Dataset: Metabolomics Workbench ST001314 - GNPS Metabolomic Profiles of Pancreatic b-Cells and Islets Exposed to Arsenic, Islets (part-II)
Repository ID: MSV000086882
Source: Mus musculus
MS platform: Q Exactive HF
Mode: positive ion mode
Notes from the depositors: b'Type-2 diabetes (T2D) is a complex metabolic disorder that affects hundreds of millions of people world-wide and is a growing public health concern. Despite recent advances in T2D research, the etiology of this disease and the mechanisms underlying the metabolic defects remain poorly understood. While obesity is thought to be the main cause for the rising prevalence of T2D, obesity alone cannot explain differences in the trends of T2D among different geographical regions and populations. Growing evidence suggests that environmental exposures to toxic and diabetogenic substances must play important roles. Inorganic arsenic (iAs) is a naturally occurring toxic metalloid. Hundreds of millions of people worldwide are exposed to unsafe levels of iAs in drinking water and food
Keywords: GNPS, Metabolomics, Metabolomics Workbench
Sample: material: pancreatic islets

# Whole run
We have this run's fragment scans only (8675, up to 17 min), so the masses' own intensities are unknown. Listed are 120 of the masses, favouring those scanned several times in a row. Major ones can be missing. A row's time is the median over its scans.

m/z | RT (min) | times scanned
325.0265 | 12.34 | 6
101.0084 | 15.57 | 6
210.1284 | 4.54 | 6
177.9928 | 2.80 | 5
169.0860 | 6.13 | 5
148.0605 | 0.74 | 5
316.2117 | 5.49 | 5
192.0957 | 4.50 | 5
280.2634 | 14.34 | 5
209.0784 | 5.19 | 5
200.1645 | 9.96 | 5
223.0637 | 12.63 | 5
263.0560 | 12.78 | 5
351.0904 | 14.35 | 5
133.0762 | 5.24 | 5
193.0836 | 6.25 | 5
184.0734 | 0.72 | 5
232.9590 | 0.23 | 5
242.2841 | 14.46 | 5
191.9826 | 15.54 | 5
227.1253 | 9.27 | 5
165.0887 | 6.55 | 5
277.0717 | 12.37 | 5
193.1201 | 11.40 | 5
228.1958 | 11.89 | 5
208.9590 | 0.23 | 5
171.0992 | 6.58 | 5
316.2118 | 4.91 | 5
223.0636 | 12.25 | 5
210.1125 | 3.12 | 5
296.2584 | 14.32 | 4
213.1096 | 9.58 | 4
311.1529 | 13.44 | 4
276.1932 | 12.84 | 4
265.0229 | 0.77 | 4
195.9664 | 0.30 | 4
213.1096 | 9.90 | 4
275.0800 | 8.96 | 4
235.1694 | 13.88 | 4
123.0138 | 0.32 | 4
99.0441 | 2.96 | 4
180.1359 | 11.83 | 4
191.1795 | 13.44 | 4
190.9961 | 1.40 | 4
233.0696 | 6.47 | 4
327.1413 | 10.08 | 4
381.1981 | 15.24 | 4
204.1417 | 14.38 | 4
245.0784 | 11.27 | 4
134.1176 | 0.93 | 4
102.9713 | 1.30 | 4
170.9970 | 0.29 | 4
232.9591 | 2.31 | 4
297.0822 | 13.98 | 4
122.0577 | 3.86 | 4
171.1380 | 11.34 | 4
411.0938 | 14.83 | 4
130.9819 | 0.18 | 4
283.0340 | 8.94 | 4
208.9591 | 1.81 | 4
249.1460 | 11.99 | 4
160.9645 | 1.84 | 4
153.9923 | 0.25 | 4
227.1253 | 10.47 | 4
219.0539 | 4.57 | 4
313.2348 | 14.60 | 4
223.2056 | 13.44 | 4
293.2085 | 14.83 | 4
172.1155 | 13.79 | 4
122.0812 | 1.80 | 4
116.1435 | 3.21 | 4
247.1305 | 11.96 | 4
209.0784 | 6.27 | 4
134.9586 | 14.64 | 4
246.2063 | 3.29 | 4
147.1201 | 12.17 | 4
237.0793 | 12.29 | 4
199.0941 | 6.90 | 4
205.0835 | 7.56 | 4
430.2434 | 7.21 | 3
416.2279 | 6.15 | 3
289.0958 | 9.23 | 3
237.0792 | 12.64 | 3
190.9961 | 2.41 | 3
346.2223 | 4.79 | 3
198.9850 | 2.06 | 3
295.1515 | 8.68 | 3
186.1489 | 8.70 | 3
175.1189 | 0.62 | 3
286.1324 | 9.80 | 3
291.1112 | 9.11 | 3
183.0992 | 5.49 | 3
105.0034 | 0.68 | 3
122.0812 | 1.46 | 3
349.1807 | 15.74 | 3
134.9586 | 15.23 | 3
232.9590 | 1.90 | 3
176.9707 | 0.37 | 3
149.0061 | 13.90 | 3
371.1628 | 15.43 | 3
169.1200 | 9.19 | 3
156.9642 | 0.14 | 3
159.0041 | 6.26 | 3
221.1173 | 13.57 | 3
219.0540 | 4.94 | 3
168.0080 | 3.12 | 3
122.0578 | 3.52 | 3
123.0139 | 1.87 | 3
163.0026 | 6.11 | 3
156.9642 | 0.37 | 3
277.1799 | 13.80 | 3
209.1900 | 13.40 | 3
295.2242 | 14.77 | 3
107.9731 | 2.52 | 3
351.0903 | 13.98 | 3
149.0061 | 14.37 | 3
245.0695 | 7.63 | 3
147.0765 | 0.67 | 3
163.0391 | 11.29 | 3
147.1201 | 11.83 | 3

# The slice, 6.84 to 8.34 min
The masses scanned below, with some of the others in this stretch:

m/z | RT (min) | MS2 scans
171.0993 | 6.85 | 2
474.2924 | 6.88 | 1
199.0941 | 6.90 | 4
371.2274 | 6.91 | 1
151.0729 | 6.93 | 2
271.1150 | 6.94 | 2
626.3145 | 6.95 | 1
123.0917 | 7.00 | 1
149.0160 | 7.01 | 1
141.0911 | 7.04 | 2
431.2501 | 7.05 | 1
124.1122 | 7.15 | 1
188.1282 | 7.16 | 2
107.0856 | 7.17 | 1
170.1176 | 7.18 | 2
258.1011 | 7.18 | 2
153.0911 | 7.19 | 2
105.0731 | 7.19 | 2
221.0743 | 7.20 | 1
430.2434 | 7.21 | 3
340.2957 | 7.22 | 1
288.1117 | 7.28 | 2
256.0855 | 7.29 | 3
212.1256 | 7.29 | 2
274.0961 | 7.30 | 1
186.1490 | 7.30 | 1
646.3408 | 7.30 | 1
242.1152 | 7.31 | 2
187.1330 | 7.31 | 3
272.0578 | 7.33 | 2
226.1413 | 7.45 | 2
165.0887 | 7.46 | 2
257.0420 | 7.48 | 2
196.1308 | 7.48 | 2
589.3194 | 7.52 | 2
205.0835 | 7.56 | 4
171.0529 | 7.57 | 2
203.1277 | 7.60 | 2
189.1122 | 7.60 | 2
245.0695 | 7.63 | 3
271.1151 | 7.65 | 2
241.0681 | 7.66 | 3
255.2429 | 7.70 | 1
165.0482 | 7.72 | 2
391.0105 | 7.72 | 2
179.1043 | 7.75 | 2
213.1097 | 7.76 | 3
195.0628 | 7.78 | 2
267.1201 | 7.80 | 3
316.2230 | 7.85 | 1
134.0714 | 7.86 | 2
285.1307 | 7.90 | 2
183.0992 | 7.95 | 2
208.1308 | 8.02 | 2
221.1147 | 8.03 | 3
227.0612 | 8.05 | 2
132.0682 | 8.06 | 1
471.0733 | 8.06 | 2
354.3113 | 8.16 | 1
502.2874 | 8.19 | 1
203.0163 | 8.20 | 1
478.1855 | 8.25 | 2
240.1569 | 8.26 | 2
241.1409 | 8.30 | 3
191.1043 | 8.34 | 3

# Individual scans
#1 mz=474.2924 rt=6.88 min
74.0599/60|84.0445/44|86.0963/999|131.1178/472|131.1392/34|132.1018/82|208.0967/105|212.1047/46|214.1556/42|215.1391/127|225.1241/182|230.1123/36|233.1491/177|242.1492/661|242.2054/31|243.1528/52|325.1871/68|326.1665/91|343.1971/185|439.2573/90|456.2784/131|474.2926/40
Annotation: Ion C21H40N5O7+, likely [M+H]+ of C21H39N5O7; structure open. Confidence 0.98.
Peaks:
- 74.0599 C3H8NO+
- 84.0445 C4H6NO+
- 86.0963 C5H12N+
- 131.1178 C6H15N2O+
- 132.1018 C6H14NO2+
- 208.0967 C11H14NO3+
- 214.1556 C10H20N3O2+
- 215.1391 C10H19N2O3+
- 225.1241 C11H17N2O3+
- 233.1491 C10H21N2O4+
- 242.1492 C11H20N3O3+
- 325.1871 C15H25N4O4+
- 326.1665 C10H24N5O7+
- 343.1971 C15H27N4O5+
- 474.2926 C21H40N5O7+ (precursor)

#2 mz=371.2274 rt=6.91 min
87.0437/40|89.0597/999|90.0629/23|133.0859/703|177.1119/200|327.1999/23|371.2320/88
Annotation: [M+H]+ of C16H34O9: Octaethylene glycol, OCCOCCOCCOCCOCCOCCOCCOCCO. Confidence 0.92.
Peaks:
- 89.0597 C4H9O2+
- 133.0859 C6H13O3+
- 177.1119 C8H17O4+
Structure candidates for C16H34O9 [M+H]+, most likely first:
- Octaethylene glycol, OCCOCCOCCOCCOCCOCCOCCOCCO (0.92)
- none of these (0.08)

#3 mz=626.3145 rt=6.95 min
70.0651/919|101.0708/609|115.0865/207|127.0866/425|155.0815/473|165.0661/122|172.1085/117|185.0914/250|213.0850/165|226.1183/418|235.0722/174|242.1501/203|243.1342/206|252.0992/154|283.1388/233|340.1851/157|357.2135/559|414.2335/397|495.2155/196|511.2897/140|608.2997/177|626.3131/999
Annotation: Ion C27H44N7O10+, likely [M+H]+ of C27H43N7O10; structure open. Confidence 0.99.
Peaks:
- 70.0651 C4H8N+
- 101.0708 C4H9N2O+
- 115.0865 C5H11N2O+
- 127.0866 C6H11N2O+
- 155.0815 C7H11N2O2+
- 165.0661 C8H9N2O2+
- 172.1085 C7H14N3O2+
- 185.0914 C8H13N2O3+
- 226.1183 C10H16N3O3+
- 235.0722 C12H7N6+
- 242.1501 C11H20N3O3+
- 252.0992 C12H10N7+
- 283.1388 C11H23O8+
- 340.1851 C14H24N6O4+•
- 357.2135 C16H29N4O5+
- 626.3131 C27H44N7O10+ (precursor)

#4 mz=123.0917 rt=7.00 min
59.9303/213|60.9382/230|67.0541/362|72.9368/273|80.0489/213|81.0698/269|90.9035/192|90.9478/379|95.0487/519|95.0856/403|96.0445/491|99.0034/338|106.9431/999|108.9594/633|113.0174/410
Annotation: Best ion formula, uncertain: C7H11N2+. The call may need more than this one scan.

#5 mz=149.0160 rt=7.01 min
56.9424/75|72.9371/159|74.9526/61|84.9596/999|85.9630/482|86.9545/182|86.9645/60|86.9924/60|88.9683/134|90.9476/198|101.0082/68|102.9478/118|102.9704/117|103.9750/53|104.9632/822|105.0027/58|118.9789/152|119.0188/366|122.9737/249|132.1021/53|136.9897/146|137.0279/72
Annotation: Likely inorganic or metal-containing ion. Confidence 0.80.

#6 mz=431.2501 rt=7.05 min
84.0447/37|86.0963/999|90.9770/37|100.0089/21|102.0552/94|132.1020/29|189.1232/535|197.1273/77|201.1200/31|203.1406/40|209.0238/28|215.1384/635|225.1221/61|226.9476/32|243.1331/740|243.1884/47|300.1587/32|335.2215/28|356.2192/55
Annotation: Ion C19H35N4O7+, likely [M+H]+ of C19H34N4O7; structure open. Confidence 0.99.
Peaks:
- 86.0963 C5H12N+
- 102.0552 C4H8NO2+
- 189.1232 C8H17N2O3+
- 215.1384 C10H19N2O3+
- 243.1331 C11H19N2O4+

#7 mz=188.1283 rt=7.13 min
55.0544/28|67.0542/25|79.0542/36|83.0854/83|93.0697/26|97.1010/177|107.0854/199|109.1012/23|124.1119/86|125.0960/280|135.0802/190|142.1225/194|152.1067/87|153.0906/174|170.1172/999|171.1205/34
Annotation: Tentatively 9-amino-9-oxononanoic acid, NC(=O)CCCCCCCC(=O)O (C9H17NO3, [M+H]+). Confidence 0.53.
Peaks:
- 83.0854 C6H11+
- 97.1010 C7H13+
- 107.0854 C8H11+
- 124.1119 C8H14N+
- 125.0960 C8H13O+
- 135.0802 C9H11O+
- 142.1225 C8H16NO+
- 152.1067 C9H14NO+
- 153.0906 C9H13O2+
- 170.1172 C9H16NO2+
Structure candidates for C9H17NO3 [M+H]+, most likely first:
- 9-amino-9-oxononanoic acid, NC(=O)CCCCCCCC(=O)O (0.53)
- 8-amino-7-oxononanoic acid, CC(N)C(=O)CCCCCC(=O)O (0.07)
- 8-amino-2-methyl-8-oxooctanoic acid, CC(CCCCCC(N)=O)C(=O)O (0.05)
- none of these (0.35)

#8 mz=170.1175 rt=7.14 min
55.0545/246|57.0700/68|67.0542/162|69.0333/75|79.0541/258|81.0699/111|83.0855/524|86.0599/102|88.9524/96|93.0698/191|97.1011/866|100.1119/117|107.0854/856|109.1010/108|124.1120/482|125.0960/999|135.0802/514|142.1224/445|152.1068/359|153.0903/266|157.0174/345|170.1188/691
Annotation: Elutes with scan 7, and the two masses fit one molecule, C9H17NO3, as [M+H]+ there and [M+H-H2O]+ here. That would make the ion C9H16NO2+.
Peaks:
- 55.0545 C4H7+
- 57.0700 C4H9+
- 67.0542 C5H7+
- 69.0333 C4H5O+
- 79.0541 C6H7+
- 81.0699 C6H9+
- 83.0855 C6H11+
- 86.0599 C4H8NO+
- 93.0698 C7H9+
- 97.1011 C7H13+
- 100.1119 C6H14N+
- 107.0854 C8H11+
- 109.1010 C8H13+
- 124.1120 C8H14N+
- 125.0960 C8H13O+
- 135.0802 C9H11O+
- 142.1224 C8H16NO+
- 152.1068 C9H14NO+
- 153.0903 C9H13O2+
- 170.1188 C9H16NO2+ (precursor)

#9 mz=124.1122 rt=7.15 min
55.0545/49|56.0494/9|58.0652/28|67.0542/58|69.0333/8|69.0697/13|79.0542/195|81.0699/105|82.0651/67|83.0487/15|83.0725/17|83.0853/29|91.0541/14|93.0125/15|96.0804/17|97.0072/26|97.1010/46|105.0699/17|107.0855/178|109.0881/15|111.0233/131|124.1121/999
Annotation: Composition C8H14N+; not identified further. Possibly formed in the source. Confidence 0.98.
Peaks:
- 55.0545 C4H7+
- 56.0494 C3H6N+
- 58.0652 C3H8N+
- 67.0542 C5H7+
- 69.0697 C5H9+
- 79.0542 C6H7+
- 81.0699 C6H9+
- 82.0651 C5H8N+
- 83.0853 C6H11+
- 96.0804 C6H10N+
- 97.1010 C7H13+
- 107.0855 C8H11+
- 124.1121 C8H14N+ (precursor)

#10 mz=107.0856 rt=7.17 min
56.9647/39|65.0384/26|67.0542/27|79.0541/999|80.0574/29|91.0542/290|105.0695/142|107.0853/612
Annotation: Composition C8H11+; not identified further. Confidence 1.00.
Peaks:
- 79.0541 C6H7+
- 91.0542 C7H7+
- 107.0853 C8H11+ (precursor)

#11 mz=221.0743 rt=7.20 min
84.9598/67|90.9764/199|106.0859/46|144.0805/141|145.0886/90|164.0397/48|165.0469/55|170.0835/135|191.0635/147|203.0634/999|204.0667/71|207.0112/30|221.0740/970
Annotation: Ion C11H13N2OS+, likely [M+H]+ of C11H12N2OS; structure open. Confidence 0.94.
Peaks:
- 144.0805 C10H10N+
- 170.0835 C11H10N2+•
- 191.0635 C10H11N2S+
- 203.0634 C11H11N2S+
- 221.0740 C11H13N2OS+ (precursor)

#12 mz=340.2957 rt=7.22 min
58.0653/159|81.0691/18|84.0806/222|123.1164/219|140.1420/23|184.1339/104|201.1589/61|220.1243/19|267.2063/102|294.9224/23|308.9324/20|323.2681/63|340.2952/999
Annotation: Ion C19H38N3O2+, likely [M+H]+ of C19H37N3O2; structure open. Confidence 0.99.
Peaks:
- 58.0653 C3H8N+
- 81.0691 C6H9+
- 84.0806 C5H10N+
- 123.1164 C9H15+
- 184.1339 C10H18NO2+
- 201.1589 C10H21N2O2+
- 267.2063 C15H27N2O2+
- 323.2681 C19H35N2O2+
- 340.2952 C19H38N3O2+ (precursor)
Structure candidates for C19H37N3O2 [M+H]+, most likely first:
- CC1(C)CC(NC(=O)CCCCCCCCC(N)=O)CC(C)(C)N1 (in silico) (0.17)
- none of these (0.83)

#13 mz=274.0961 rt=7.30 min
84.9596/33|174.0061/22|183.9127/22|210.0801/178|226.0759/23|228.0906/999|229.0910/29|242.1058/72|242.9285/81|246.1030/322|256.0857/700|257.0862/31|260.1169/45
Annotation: Neutral losses: H2O to 256.0857, CH2O2 to 228.0906, CH2O2 + H2O to 210.0801. Formula: undetermined. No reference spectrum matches.

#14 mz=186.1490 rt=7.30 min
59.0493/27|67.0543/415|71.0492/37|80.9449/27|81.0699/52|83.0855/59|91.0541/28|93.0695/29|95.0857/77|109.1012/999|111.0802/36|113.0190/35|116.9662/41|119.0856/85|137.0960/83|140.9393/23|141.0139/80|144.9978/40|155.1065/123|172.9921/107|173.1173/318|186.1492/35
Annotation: Composition C10H20NO2+; not identified further. Confidence 0.96.
Peaks:
- 67.0543 C5H7+
- 81.0699 C6H9+
- 83.0855 C6H11+
- 95.0857 C7H11+
- 109.1012 C8H13+
- 119.0856 C9H11+
- 137.0960 C9H13O+
- 155.1065 C9H15O2+
- 186.1492 C10H20NO2+ (precursor)

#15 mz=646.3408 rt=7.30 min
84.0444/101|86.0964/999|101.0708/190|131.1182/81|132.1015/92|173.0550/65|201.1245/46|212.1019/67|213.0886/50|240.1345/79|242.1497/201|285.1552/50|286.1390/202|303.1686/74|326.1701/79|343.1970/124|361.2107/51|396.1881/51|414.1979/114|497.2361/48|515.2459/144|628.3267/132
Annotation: Ion C27H48N7O11+, likely [M+H]+ of C27H47N7O11; structure open. Confidence 0.99.
Peaks:
- 84.0444 C4H6NO+
- 86.0964 C5H12N+
- 101.0708 C4H9N2O+
- 131.1182 C6H15N2O+
- 132.1015 C6H14NO2+
- 173.0550 C6H9N2O4+
- 213.0886 C10H9N6+
- 240.1345 C11H18N3O3+
- 242.1497 C11H20N3O3+
- 285.1552 C12H21N4O4+
- 286.1390 C12H20N3O5+
- 326.1701 C15H24N3O5+
- 396.1881 C17H26N5O6+
- 497.2361 C21H33N6O8+
- 515.2459 C21H35N6O9+

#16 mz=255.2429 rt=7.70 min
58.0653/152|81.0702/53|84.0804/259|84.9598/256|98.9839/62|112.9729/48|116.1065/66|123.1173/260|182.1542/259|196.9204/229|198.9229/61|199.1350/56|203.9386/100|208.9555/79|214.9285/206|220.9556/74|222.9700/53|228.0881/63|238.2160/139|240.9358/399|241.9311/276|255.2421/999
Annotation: Neutral losses: NH3 to 238.2160. Formula: undetermined. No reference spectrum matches.

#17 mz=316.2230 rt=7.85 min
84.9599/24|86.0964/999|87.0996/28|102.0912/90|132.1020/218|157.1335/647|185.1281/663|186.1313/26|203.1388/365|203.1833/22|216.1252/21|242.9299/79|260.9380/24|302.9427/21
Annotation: Ion C15H30N3O4+, likely [M+H]+ of C15H29N3O4; structure open. Confidence 0.99.
Peaks:
- 86.0964 C5H12N+
- 102.0912 C5H12NO+
- 132.1020 C6H14NO2+
- 157.1335 C8H17N2O+
- 185.1281 C9H17N2O2+
- 203.1388 C9H19N2O3+
Structure candidates for C15H29N3O4 [M+H]+, most likely first:
- Leu-Ala-Leu, CC(C)CC(N)C(=O)NC(C)C(=O)NC(CC(C)C)C(=O)O (0.13)
- none of these (0.87)

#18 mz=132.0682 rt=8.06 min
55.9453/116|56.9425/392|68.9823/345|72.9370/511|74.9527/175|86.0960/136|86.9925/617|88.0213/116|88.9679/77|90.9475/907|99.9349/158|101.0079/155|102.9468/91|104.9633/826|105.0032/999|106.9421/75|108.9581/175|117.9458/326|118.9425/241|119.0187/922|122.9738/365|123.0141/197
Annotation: Formula: undetermined. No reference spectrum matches.

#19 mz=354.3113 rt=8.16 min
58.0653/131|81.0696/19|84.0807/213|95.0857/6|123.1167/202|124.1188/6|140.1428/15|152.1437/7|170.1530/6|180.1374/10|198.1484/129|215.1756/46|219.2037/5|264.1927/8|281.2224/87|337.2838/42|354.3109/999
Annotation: Ion C20H40N3O2+, likely [M+H]+ of C20H39N3O2; structure open. Confidence 0.99.
Peaks:
- 58.0653 C3H8N+
- 81.0696 C6H9+
- 84.0807 C5H10N+
- 123.1167 C9H15+
- 140.1428 C9H18N+
- 180.1374 C11H18NO+
- 198.1484 C11H20NO2+
- 215.1756 C11H23N2O2+
- 281.2224 C16H29N2O2+
- 337.2838 C20H37N2O2+
- 354.3109 C20H40N3O2+ (precursor)
Structure candidates for C20H39N3O2 [M+H]+, most likely first:
- CC1(C)CC(NC(=O)CCCCCCCCCC(N)=O)CC(C)(C)N1 (in silico) (0.20)
- none of these (0.80)

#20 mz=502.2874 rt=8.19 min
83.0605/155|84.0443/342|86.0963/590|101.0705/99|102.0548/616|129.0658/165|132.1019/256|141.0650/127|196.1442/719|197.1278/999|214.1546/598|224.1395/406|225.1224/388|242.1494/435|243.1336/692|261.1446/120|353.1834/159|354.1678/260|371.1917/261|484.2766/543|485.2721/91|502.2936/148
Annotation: Composition C22H40N5O8+; not identified further. Confidence 1.00.
Peaks:
- 83.0605 C4H7N2+
- 84.0443 C4H6NO+
- 86.0963 C5H12N+
- 101.0705 C4H9N2O+
- 102.0548 C4H8NO2+
- 129.0658 C5H9N2O2+
- 132.1019 C6H14NO2+
- 141.0650 C6H9N2O2+
- 196.1442 C10H18N3O+
- 197.1278 C10H17N2O2+
- 214.1546 C10H20N3O2+
- 224.1395 C11H18N3O2+
- 225.1224 C11H17N2O3+
- 242.1494 C11H20N3O3+
- 243.1336 C11H19N2O4+
- 261.1446 C11H21N2O5+
- 371.1917 C16H27N4O6+
- 484.2766 C22H38N5O7+

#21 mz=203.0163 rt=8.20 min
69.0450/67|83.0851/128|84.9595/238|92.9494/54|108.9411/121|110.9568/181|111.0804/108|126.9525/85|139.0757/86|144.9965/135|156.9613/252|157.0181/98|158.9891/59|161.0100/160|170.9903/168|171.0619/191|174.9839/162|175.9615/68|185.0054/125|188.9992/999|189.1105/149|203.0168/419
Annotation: Reads as calcium adduct ion (CaC5H11N2O2S+). Confidence 0.80.

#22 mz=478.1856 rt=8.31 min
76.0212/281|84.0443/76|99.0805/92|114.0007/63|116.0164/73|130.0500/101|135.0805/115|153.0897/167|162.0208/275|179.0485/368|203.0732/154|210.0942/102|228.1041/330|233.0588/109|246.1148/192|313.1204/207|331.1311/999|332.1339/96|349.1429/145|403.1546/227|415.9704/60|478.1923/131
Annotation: Ion C19H32N3O9S+, likely [M+H]+ of C19H31N3O9S; structure open. Confidence 0.97.
Peaks:
- 76.0212 C2H6NS+
- 84.0443 C4H6NO+
- 99.0805 C6H11O+
- 114.0007 C4H4NOS+
- 116.0164 C4H6NOS+
- 130.0500 C5H8NO3+
- 135.0805 C9H11O+
- 153.0897 C7H11N3O+•
- 203.0732 C9H15O3S+
- 210.0942 C11H16NOS+
- 331.1311 C14H23N2O5S+
- 349.1429 C14H25N2O6S+
Structure candidates for C19H31N3O9S [M+H]+, most likely first:
- CCCCCC(=O)C(CC(=O)O)SCC(NC(=O)CCC(N)C(=O)O)C(=O)NCC(=O)O (in silico) (0.05)
- NC(CCC(=O)NC(CSC1CC(=O)OC1CCCCCO)C(=O)NCC(=O)O)C(=O)O (in silico) (0.04)
- CCCCCC(=O)CC(SCC(NC(=O)CCC(N)C(=O)O)C(=O)NCC(=O)O)C(=O)O (in silico) (0.03)
- none of these (0.88)

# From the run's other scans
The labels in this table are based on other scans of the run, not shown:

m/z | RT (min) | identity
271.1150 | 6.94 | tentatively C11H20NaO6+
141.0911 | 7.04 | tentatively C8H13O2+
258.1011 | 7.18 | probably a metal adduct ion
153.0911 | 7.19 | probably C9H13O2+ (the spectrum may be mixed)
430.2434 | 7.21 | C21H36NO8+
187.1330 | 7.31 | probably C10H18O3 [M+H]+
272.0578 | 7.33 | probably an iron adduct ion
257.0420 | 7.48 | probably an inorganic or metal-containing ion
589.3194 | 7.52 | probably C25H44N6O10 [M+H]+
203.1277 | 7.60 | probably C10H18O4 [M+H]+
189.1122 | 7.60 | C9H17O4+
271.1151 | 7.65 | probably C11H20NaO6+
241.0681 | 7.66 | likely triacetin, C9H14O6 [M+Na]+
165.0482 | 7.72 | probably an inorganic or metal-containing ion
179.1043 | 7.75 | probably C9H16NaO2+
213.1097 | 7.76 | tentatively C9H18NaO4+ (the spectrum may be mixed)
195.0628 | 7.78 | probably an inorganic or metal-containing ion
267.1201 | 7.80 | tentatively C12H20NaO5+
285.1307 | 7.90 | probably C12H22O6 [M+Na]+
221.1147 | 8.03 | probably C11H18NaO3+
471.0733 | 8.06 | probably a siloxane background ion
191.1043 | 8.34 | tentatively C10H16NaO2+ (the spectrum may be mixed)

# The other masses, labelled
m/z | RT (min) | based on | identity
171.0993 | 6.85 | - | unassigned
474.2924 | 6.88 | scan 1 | probably C21H39N5O7 [M+H]+
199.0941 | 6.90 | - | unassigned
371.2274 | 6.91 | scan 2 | Octaethylene glycol, C16H34O9 [M+H]+, usually a lab contaminant
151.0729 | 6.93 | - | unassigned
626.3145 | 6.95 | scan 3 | probably C27H43N7O10 [M+H]+
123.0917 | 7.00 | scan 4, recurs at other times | tentatively C7H11N2+ (perhaps background, or a peak's tail)
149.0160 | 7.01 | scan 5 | probably an inorganic or metal-containing ion
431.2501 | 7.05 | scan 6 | probably C19H34N4O7 [M+H]+
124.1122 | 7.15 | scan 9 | C8H14N+
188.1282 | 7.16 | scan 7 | tentatively 9-amino-9-oxononanoic acid, C9H17NO3 [M+H]+
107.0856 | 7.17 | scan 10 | C8H11+
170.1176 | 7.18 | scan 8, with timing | probably [M+H-H2O]+ of the molecule that gives 188.1282 (tentatively 9-amino-9-oxononanoic acid)
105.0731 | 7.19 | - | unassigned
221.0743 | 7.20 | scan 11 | probably C11H12N2OS [M+H]+
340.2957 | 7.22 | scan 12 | probably C19H37N3O2 [M+H]+
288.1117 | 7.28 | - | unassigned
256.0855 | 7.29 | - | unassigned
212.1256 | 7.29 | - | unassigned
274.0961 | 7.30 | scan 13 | unassigned
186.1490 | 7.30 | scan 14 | C10H20NO2+
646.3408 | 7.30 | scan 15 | probably C27H47N7O11 [M+H]+
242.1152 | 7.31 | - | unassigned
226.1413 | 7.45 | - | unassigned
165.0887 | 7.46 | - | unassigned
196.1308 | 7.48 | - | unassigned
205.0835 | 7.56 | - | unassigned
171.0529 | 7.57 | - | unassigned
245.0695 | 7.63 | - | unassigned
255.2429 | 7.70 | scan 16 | unassigned
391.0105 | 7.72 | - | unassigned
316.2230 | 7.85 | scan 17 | probably C15H29N3O4 [M+H]+
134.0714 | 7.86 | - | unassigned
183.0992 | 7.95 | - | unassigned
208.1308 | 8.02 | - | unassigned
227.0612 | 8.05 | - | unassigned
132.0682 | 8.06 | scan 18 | unassigned
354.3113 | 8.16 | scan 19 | probably C20H39N3O2 [M+H]+
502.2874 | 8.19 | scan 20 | C22H40N5O8+
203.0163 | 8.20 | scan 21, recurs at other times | probably a calcium adduct ion (perhaps background, or a peak's tail)
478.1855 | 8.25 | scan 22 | probably C19H31N3O9S [M+H]+
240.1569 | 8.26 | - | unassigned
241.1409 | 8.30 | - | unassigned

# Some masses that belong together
- At 7.16 min, 2 masses probably come from one molecule, tentatively 9-amino-9-oxononanoic acid (C9H17NO3): 188.1282 [M+H]+ and 170.1176 [M+H-H2O]+.